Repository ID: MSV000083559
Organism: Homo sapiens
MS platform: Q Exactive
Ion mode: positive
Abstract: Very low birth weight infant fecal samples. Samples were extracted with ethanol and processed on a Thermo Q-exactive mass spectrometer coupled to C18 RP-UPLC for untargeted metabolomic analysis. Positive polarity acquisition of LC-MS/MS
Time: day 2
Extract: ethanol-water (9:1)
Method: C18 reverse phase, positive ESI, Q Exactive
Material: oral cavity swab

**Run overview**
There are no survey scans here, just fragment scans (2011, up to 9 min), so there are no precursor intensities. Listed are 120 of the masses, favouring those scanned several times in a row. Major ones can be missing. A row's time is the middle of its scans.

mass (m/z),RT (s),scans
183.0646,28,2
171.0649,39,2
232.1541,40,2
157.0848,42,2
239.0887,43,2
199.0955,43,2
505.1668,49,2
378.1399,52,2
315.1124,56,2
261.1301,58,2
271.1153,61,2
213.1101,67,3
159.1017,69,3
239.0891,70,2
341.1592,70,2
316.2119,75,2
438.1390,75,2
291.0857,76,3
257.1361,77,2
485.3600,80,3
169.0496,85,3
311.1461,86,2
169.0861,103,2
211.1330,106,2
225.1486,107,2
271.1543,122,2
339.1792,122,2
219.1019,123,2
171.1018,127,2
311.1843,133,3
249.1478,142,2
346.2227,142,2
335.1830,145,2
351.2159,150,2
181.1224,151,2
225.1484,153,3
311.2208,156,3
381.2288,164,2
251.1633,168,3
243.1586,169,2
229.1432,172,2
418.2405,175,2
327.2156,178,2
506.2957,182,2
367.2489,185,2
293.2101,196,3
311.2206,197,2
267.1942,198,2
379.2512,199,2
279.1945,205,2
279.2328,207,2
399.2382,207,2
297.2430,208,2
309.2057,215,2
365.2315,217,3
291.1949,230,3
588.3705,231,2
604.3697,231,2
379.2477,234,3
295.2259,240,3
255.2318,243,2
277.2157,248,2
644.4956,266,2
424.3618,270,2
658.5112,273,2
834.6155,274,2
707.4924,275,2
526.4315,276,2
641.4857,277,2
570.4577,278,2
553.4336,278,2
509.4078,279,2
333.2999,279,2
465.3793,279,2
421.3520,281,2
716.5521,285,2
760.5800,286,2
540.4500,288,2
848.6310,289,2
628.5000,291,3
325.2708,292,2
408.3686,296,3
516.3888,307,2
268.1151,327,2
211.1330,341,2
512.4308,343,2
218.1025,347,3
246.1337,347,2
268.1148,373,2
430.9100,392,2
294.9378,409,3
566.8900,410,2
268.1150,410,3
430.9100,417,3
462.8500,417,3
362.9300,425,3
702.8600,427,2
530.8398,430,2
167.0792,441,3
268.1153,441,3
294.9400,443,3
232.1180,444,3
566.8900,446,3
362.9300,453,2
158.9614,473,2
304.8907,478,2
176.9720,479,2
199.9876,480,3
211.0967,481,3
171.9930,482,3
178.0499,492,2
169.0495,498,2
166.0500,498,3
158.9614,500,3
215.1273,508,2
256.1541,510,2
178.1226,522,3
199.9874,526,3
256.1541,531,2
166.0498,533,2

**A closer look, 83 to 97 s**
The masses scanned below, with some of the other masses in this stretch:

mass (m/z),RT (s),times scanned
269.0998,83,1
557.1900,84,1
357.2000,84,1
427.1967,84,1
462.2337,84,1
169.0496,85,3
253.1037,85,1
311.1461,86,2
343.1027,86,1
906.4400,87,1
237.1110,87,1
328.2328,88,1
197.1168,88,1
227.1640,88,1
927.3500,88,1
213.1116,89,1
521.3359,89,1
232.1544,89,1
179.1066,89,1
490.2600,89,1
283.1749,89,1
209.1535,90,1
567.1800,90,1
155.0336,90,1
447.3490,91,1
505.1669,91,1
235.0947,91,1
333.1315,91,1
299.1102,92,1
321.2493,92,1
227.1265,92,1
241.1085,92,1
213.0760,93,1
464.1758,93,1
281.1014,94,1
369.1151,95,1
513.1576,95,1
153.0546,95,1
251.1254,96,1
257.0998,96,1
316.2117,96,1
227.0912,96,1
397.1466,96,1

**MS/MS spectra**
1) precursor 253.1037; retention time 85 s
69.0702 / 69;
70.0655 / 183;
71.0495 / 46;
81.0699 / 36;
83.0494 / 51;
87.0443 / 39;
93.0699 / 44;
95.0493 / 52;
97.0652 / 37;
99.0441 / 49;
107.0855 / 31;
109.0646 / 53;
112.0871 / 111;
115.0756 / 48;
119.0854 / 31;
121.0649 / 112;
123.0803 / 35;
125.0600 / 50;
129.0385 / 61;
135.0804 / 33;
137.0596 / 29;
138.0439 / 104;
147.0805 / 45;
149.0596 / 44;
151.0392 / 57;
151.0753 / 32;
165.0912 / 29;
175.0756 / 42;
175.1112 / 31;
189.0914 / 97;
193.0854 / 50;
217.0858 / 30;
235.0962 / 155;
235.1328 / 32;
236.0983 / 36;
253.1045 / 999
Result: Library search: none. No formula scored well. By mass alone: 107.0855 C8H11+, 93.0699 C7H9+, 87.0443 C4H7O2+, 81.0699 C6H9+, 69.0702 C5H9+.

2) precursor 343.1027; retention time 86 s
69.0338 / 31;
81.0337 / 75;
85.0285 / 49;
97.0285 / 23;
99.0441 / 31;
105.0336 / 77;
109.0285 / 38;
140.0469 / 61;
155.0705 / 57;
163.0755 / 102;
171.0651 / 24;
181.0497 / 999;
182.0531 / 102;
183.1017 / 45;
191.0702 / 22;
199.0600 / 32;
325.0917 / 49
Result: Tentatively COc1cc(C(=O)OCC2OC(O)C(O)C(O)C2O)cc(OC)c1O or a related isomer (C15H20O10, [M+H-H2O]+). Class: Tannins.
Fragment ions: 325.0917 C15H17O8+ (H2O lost); 183.1017 C10H15O3+ (C5H4O6 lost); 181.0497 C9H9O4+ (C6H10O5 lost); 163.0755 C10H11O2+ (C5H8O7 lost); 155.0705 C8H11O3+ (C7H8O6 lost); 105.0336 C7H5O+; 85.0285 C4H5O2+; 81.0337 C5H5O+

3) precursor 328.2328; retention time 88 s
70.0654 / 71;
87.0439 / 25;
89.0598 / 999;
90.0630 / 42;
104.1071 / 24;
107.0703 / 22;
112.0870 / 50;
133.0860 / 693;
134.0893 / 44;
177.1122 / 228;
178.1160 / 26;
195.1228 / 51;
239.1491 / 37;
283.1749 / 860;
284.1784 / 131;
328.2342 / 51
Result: Tentatively CCOCCOCCOCCOCCOCCOCCO (C14H30O7, [M+NH4]+). Class: Organooxygen compounds.
Fragment ions: 328.2342 C14H34NO7+ (precursor); 283.1749 C12H27O7+ (C2H7N lost); 195.1228 C8H19O5+ (C6H15NO2 lost); 177.1122 C8H17O4+; 133.0860 C6H13O3+; 89.0598 C4H9O2+
Ranked candidates for C14H30O7 [M+NH4]+: CCOCCOCCOCCOCCOCCOCCO, p=0.62; something else, p=0.38

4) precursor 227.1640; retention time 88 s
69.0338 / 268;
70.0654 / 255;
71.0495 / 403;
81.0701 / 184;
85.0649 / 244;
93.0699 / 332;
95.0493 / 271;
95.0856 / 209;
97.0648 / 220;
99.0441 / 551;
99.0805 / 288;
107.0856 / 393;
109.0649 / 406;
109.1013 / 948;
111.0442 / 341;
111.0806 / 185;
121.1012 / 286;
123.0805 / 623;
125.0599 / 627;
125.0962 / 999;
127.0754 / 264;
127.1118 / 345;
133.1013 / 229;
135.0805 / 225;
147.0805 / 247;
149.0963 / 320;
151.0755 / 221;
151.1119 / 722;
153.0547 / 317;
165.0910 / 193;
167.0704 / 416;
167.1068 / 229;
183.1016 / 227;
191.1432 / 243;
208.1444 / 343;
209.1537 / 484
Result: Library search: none. No formula scored well. Precursor loses H2O to 209.1537, 2 H2O to 191.1432. By mass alone: 109.1013 C8H13+, 107.0856 C8H11+, 95.0856 C7H11+, 93.0699 C7H9+, 81.0701 C6H9+.

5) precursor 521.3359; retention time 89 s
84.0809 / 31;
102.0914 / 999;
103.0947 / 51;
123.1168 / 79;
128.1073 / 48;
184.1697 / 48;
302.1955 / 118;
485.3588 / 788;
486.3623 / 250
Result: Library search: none. No formula scored well. Precursor loses HCl to 485.3588. By mass alone: 123.1168 C9H15+.

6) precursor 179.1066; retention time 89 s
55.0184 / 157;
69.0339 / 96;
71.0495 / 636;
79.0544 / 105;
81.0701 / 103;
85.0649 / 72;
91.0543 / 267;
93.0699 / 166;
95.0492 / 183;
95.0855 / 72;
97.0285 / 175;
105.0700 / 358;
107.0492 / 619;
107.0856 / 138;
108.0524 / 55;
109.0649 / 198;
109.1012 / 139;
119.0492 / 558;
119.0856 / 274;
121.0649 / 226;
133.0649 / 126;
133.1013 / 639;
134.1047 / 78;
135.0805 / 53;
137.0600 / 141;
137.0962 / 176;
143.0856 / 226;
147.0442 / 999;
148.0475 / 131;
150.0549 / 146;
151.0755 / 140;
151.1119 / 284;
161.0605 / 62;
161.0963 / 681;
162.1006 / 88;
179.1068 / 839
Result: The ion is C11H15O2+.
Fragment ions: 179.1068 C11H15O2+ (precursor); 161.0963 C11H13O+ (H2O lost); 151.1119 C10H15O+ (CO lost); 151.0755 C9H11O2+ (C2H4 lost); 143.0856 C11H11+ (2 H2O lost); 137.0962 C9H13O+ (C2H2O lost); 137.0600 C8H9O2+ (C3H6 lost); 133.1013 C10H13+ (CH2O2 lost); 133.0649 C9H9O+ (C2H6O lost); 121.0649 C8H9O+ (C3H6O lost); 119.0856 C9H11+ (C2H4O2 lost); 119.0492 C8H7O+ (C3H8O lost); 109.1012 C8H13+ (C3H2O2 lost); 109.0649 C7H9O+ (C4H6O lost); 107.0856 C8H11+ (C3H4O2 lost); 107.0492 C7H7O+ (C4H8O lost); 105.0700 C8H9+ (C3H6O2 lost); 97.0285 C5H5O2+ (C6H10 lost); 95.0855 C7H11+ (C4H4O2 lost); 95.0492 C6H7O+ (C5H8O lost); 93.0699 C7H9+ (C4H6O2 lost); 91.0543 C7H7+ (C4H8O2 lost); 85.0649 C5H9O+ (C6H6O lost); 81.0701 C6H9+ (C5H6O2 lost); 79.0544 C6H7+ (C5H8O2 lost); 71.0495 C4H7O+ (C7H8O lost); 69.0339 C4H5O+ (C7H10O lost); 55.0184 C3H3O+ (C8H12O lost)

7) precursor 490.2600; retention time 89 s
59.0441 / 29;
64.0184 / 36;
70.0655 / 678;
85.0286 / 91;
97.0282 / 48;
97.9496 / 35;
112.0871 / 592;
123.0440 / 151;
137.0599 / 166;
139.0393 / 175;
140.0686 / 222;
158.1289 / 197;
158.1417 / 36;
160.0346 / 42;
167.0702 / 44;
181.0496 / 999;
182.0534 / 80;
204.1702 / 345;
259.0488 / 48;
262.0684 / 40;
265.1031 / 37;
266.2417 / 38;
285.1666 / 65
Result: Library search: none. No formula scored well. By mass alone: 85.0286 C4H5O2+, 70.0655 C4H8N+. Commonly read as 70.0655 (proline immonium), though other structures fit.

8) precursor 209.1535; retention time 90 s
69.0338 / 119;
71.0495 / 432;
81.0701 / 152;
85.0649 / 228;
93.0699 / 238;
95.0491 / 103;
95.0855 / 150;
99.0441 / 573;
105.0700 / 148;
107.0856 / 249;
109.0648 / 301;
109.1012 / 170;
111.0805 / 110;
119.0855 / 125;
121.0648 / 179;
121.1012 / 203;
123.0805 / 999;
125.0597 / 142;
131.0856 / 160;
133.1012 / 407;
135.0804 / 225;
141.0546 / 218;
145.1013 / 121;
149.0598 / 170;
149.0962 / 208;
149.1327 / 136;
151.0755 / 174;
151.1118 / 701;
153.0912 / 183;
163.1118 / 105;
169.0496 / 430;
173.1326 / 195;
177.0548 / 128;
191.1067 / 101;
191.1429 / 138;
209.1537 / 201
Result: Likely formula C13H20O2 ([M+H]+, ion C13H21O2+). This scan alone may not settle the call.
Fragment ions: 209.1537 C13H21O2+ (precursor); 191.1429 C13H19O+ (H2O lost); 173.1326 C13H17+ (2 H2O lost); 163.1118 C11H15O+ (C2H6O lost); 153.0912 C9H13O2+ (C4H8 lost); 151.1118 C10H15O+ (C3H6O lost); 151.0755 C9H11O2+ (C4H10 lost); 149.1327 C11H17+ (C2H4O2 lost); 149.0962 C10H13O+ (C3H8O lost); 145.1013 C11H13+; 133.1012 C10H13+ (C3H8O2 lost); 131.0856 C10H11+; 125.0597 C7H9O2+ (C6H12 lost); 121.0648 C8H9O+ (C5H12O lost); 119.0855 C9H11+ (C4H10O2 lost); 111.0805 C7H11O+ (C6H10O lost); 109.1012 C8H13+ (C5H8O2 lost); 109.0648 C7H9O+ (C6H12O lost); 107.0856 C8H11+ (C5H10O2 lost); 105.0700 C8H9+ (C5H12O2 lost); 99.0441 C5H7O2+ (C8H14 lost); 95.0855 C7H11+ (C6H10O2 lost); 95.0491 C6H7O+ (C7H14O lost); 93.0699 C7H9+ (C6H12O2 lost); 85.0649 C5H9O+ (C8H12O lost); 81.0701 C6H9+ (C7H12O2 lost); 71.0495 C4H7O+ (C9H14O lost); 69.0338 C4H5O+ (C9H16O lost)

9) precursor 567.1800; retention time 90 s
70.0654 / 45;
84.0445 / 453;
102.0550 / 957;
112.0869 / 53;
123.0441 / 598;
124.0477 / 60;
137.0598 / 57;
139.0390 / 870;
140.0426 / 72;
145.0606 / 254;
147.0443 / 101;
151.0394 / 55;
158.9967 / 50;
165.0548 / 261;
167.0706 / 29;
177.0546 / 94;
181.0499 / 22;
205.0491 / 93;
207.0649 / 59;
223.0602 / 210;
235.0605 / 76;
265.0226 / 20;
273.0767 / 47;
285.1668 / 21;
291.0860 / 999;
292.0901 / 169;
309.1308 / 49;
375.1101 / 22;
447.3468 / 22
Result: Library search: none. Formula candidates: C18H36N2O16P+ 0.14. By mass alone: 102.0550 C4H8NO2+, 84.0445 C4H6NO+. Commonly read as 84.0445 (glutamate or glutamine fragment), though other structures fit.

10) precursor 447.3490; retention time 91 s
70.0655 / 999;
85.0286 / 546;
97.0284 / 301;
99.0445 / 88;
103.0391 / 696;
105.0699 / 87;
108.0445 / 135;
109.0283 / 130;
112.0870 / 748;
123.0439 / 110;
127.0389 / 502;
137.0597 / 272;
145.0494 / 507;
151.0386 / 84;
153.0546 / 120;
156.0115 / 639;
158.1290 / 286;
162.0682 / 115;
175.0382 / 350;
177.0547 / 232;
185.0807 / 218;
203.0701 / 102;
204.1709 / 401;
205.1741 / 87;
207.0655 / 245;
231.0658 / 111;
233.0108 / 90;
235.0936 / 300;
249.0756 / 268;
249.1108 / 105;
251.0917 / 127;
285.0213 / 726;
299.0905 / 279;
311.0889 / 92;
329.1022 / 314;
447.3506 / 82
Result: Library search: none. No formula scored well. By mass alone: 105.0699 C8H9+, 103.0391 C4H7O3+, 85.0286 C4H5O2+, 70.0655 C4H8N+. Commonly read as 70.0655 (proline immonium), though other structures fit.

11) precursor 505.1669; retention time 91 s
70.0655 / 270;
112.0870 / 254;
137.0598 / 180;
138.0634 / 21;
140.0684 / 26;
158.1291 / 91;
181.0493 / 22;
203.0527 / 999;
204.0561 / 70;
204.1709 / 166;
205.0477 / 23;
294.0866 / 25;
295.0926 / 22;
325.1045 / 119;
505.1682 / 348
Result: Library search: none. No formula scored well. Precursor loses C6H12O6 to 325.1045. By mass alone: 70.0655 C4H8N+. Commonly read as 70.0655 (proline immonium), though other structures fit.

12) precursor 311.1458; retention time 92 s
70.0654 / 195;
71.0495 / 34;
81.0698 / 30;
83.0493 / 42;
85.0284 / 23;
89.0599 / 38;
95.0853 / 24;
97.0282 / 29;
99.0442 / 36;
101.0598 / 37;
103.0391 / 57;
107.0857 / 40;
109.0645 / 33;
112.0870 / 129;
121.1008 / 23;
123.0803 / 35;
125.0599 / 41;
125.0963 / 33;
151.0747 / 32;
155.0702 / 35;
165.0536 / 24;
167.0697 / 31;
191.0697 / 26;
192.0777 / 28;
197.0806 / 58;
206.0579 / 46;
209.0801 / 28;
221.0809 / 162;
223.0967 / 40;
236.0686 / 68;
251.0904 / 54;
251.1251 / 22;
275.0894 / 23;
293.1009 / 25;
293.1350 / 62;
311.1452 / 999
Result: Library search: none. No formula scored well. Precursor loses H2O to 293.1350, C2H4O2 to 251.1251. By mass alone: 107.0857 C8H11+, 103.0391 C4H7O3+, 95.0853 C7H11+, 89.0599 C4H9O2+, 85.0284 C4H5O2+, 81.0698 C6H9+, 70.0654 C4H8N+. Commonly read as 89.0599 (polyethylene glycol unit), 70.0654 (proline immonium), though other structures fit.

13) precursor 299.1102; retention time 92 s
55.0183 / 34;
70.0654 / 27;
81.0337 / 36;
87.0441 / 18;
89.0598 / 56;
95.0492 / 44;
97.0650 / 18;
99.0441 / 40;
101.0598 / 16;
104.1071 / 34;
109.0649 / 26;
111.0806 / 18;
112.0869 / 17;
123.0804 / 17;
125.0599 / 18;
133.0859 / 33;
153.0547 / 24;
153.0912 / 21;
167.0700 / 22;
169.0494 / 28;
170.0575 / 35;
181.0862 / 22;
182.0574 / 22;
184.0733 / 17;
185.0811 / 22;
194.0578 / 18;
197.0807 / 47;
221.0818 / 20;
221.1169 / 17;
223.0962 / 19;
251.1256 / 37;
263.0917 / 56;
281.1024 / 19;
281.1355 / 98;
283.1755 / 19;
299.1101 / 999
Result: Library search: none. No formula scored well. By mass alone: 104.1071 C5H14NO+, 89.0598 C4H9O2+, 87.0441 C4H7O2+, 70.0654 C4H8N+, 55.0183 C3H3O+. Commonly read as 104.1071 (choline), 89.0598 (polyethylene glycol unit), 70.0654 (proline immonium), though other structures fit.

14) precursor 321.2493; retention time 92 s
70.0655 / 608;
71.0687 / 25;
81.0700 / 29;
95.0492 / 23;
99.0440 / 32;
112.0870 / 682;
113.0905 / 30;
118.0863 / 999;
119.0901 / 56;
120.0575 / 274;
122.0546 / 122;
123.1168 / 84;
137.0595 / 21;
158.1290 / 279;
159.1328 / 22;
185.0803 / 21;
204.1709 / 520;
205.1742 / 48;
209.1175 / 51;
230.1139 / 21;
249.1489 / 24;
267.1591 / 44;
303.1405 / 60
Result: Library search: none. Formula candidates: C14H33N4O4+ 0.10. By mass alone: 123.1168 C9H15+, 118.0863 C5H12NO2+, 70.0655 C4H8N+. Commonly read as 70.0655 (proline immonium), though other structures fit.

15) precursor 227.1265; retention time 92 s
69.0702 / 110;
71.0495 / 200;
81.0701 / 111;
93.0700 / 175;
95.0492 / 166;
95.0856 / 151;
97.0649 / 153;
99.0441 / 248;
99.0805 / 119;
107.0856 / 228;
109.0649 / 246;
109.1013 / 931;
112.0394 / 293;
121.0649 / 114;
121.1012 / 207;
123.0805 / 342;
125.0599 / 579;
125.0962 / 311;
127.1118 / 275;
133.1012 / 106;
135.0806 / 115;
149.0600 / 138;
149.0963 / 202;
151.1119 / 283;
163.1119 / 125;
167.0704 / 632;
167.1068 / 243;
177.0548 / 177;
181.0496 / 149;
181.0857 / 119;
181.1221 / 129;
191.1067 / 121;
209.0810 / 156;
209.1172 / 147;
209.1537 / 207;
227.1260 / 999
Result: The ion is C12H19O4+. This scan alone may not settle the call.
Fragment ions: 227.1260 C12H19O4+ (precursor); 209.1172 C12H17O3+ (H2O lost); 191.1067 C12H15O2+ (2 H2O lost); 181.1221 C11H17O2+ (CH2O2 lost); 181.0857 C10H13O3+ (C2H6O lost); 167.1068 C10H15O2+ (C2H4O2 lost); 167.0704 C9H11O3+ (C3H8O lost); 163.1119 C11H15O+ (CH2O2 + H2O lost); 151.1119 C10H15O+ (C2H4O3 lost); 149.0963 C10H13O+ (C2H6O3 lost); 149.0600 C9H9O2+; 133.1012 C10H13+ (C2H6O4 lost); 127.1118 C8H15O+ (C4H4O3 lost); 125.0599 C7H9O2+ (C5H10O2 lost); 121.0649 C8H9O+ (C4H10O3 lost); 109.1013 C8H13+ (C4H6O4 lost); 109.0649 C7H9O+ (C5H10O3 lost); 107.0856 C8H11+ (C4H8O4 lost); 99.0805 C6H11O+ (C6H8O3 lost); 99.0441 C5H7O2+ (C7H12O2 lost); 97.0649 C6H9O+ (C6H10O3 lost); 95.0856 C7H11+ (C5H8O4 lost); 95.0492 C6H7O+ (C6H12O3 lost); 93.0700 C7H9+ (C5H10O4 lost); 81.0701 C6H9+ (C6H10O4 lost); 71.0495 C4H7O+ (C8H12O3 lost); 69.0702 C5H9+ (C7H10O4 lost)

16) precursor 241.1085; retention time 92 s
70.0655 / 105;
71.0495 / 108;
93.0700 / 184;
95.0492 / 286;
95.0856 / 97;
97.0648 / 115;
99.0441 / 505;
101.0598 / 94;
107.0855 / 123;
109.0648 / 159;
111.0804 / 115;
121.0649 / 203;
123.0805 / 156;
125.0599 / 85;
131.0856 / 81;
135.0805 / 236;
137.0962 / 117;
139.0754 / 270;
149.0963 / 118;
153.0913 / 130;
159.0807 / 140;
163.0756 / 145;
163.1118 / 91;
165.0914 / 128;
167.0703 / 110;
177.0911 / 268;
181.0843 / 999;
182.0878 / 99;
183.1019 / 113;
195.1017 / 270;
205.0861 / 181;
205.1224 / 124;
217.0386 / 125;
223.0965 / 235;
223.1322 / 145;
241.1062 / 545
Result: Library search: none. No formula scored well. By mass alone: 131.0856 C10H11+, 107.0855 C8H11+, 95.0856 C7H11+, 93.0700 C7H9+, 70.0655 C4H8N+.

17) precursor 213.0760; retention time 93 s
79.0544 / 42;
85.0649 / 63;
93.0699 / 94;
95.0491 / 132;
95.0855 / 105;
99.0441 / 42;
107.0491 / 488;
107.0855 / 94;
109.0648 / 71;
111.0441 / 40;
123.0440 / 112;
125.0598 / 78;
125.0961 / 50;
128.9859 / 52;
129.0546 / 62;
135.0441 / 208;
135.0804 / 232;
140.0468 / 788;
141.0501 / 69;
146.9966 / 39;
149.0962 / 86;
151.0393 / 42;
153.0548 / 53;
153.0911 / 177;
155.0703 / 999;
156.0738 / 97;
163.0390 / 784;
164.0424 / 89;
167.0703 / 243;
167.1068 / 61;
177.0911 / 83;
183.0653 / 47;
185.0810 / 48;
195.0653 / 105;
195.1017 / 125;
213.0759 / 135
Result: Tentatively Danielone, COc1cc(C(=O)CO)cc(OC)c1O (C10H12O5, [M+H]+).
Fragment ions: 213.0759 C10H13O5+ (precursor); 195.0653 C10H11O4+ (H2O lost); 185.0810 C9H13O4+ (CO lost); 183.0653 C9H11O4+ (CH2O lost); 167.0703 C9H11O3+ (CH2O2 lost); 163.0390 C9H7O3+; 155.0703 C8H11O3+ (C2H2O2 lost); 153.0548 C8H9O3+ (C2H4O2 lost); 151.0393 C8H7O3+ (C2H6O2 lost); 140.0468 C7H8O3+•; 135.0441 C8H7O2+ (C2H6O3 lost); 129.0546 C6H9O3+ (C4H4O2 lost); 125.0598 C7H9O2+ (C3H4O3 lost); 123.0440 C7H7O2+ (C3H6O3 lost); 109.0648 C7H9O+ (C3H4O4 lost); 107.0855 C8H11+ (C2H2O5 lost); 107.0491 C7H7O+ (C3H6O4 lost); 99.0441 C5H7O2+ (C5H6O3 lost); 95.0855 C7H11+ (C3H2O5 lost); 95.0491 C6H7O+ (C4H6O4 lost); 93.0699 C7H9+ (C3H4O5 lost); 85.0649 C5H9O+ (C5H4O4 lost); 79.0544 C6H7+ (C4H6O5 lost)
Ranked candidates for C10H12O5 [M+H]+: Danielone, COc1cc(C(=O)CO)cc(OC)c1O, p=0.65; something else, p=0.35

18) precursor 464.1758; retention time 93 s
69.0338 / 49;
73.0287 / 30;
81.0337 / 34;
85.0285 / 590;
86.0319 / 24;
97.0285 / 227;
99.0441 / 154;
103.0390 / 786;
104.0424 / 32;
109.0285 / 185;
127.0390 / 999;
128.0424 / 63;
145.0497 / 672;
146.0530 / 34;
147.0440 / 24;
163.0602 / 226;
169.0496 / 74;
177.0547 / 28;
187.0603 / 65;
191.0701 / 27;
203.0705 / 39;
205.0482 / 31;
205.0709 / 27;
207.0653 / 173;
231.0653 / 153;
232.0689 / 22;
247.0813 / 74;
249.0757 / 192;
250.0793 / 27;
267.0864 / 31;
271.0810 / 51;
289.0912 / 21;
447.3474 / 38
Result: Tentatively COc1cc(OC2OC(COC(=O)CC(C)(O)CC(=O)O)C(O)C(O)C2O)ccc1O or a related isomer (C19H26O12, [M+NH4]+).
Fragment ions: 271.0810 C12H15O7+ (C7H15NO5 lost); 249.0757 C13H13O5+; 247.0813 C10H15O7+; 231.0653 C13H11O4+; 207.0653 C11H11O4+; 187.0603 C8H11O5+; 169.0496 C8H9O4+; 163.0602 C6H11O5+; 145.0497 C6H9O4+; 127.0390 C6H7O3+; 109.0285 C6H5O2+; 103.0390 C4H7O3+; 99.0441 C5H7O2+; 97.0285 C5H5O2+; 85.0285 C4H5O2+; 69.0338 C4H5O+
Ranked candidates for C19H26O12 [M+NH4]+: COc1cc(OC2OC(COC(=O)CC(C)(O)CC(=O)O)C(O)C(O)C2O)ccc1O, p=0.28; something else, p=0.72

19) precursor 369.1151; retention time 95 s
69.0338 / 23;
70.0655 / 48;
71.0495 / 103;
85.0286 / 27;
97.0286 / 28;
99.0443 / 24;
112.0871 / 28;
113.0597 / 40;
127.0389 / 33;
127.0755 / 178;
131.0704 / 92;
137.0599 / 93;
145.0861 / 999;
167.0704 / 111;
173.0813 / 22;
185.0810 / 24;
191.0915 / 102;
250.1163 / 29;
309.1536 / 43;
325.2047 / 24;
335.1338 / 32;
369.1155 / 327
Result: Likely formula C15H22O9 ([M+Na]+, ion C15H22NaO9+). This scan alone may not settle the call.
Fragment ions: 369.1155 C15H22NaO9+ (precursor); 191.0915 C8H15O5+ (C7H7NaO4 lost); 167.0704 C9H11O3+; 145.0861 C7H13O3+; 137.0599 C8H9O2+; 131.0704 C6H11O3+; 127.0755 C7H11O2+; 71.0495 C4H7O+

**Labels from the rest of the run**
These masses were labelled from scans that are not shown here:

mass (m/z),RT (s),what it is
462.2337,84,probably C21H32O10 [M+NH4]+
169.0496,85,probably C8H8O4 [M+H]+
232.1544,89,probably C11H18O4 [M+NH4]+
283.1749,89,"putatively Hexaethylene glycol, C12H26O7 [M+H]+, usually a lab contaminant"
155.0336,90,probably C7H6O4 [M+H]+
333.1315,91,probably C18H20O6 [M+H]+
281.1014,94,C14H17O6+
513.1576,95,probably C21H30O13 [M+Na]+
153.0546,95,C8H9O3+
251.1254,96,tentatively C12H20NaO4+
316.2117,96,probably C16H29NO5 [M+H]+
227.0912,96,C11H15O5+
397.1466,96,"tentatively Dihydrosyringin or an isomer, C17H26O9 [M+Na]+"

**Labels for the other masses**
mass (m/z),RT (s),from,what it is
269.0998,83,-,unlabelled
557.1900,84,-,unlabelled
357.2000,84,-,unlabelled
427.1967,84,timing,probably [M+H-H2O]+ of the molecule that gives 462.2337 (C21H32O10)
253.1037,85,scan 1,unlabelled
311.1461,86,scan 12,unlabelled
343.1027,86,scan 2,"tentatively COc1cc(C(=O)OCC2OC(O)C(O)C(O)C2O)cc(OC)c1O or an isomer, C15H20O10 [M+H-H2O]+"
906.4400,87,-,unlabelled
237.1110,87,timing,probably [M+Na]+ of the molecule that gives 232.1544 (C11H18O4)
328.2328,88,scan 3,"tentatively CCOCCOCCOCCOCCOCCOCCO, C14H30O7 [M+NH4]+, usually a lab contaminant"
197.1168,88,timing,probably [M+H-H2O]+ of the molecule that gives 232.1544 (C11H18O4)
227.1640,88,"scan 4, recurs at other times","unlabelled (perhaps background, or a peak's tail)"
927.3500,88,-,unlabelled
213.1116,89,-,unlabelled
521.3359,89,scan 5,unlabelled
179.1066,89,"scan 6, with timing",probably [M+H-2H2O]+ of the molecule that gives 232.1544 (C11H18O4)
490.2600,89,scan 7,unlabelled
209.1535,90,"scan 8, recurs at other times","probably C13H20O2 [M+H]+ (perhaps background, or a peak's tail)"
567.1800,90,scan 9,unlabelled
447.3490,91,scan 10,unlabelled
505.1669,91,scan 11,unlabelled
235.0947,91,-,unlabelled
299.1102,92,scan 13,unlabelled
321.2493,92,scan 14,unlabelled
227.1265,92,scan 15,probably C12H19O4+
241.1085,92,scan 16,unlabelled
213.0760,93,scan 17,"tentatively Danielone, C10H12O5 [M+H]+"
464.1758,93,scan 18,"tentatively COc1cc(OC2OC(COC(=O)CC(C)(O)CC(=O)O)C(O)C(O)C2O)ccc1O or an isomer, C19H26O12 [M+NH4]+"
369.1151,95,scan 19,probably C15H22O9 [M+Na]+
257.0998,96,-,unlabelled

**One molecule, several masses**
- At 84 s, 2 masses probably come from one molecule, C21H32O10: 462.2337 [M+NH4]+ and 427.1967 [M+H-H2O]+.
- At 89 s, 4 masses probably come from one molecule, C11H18O4: 232.1544 [M+NH4]+, 237.1110 [M+Na]+, 197.1168 [M+H-H2O]+ and 179.1066 [M+H-2H2O]+.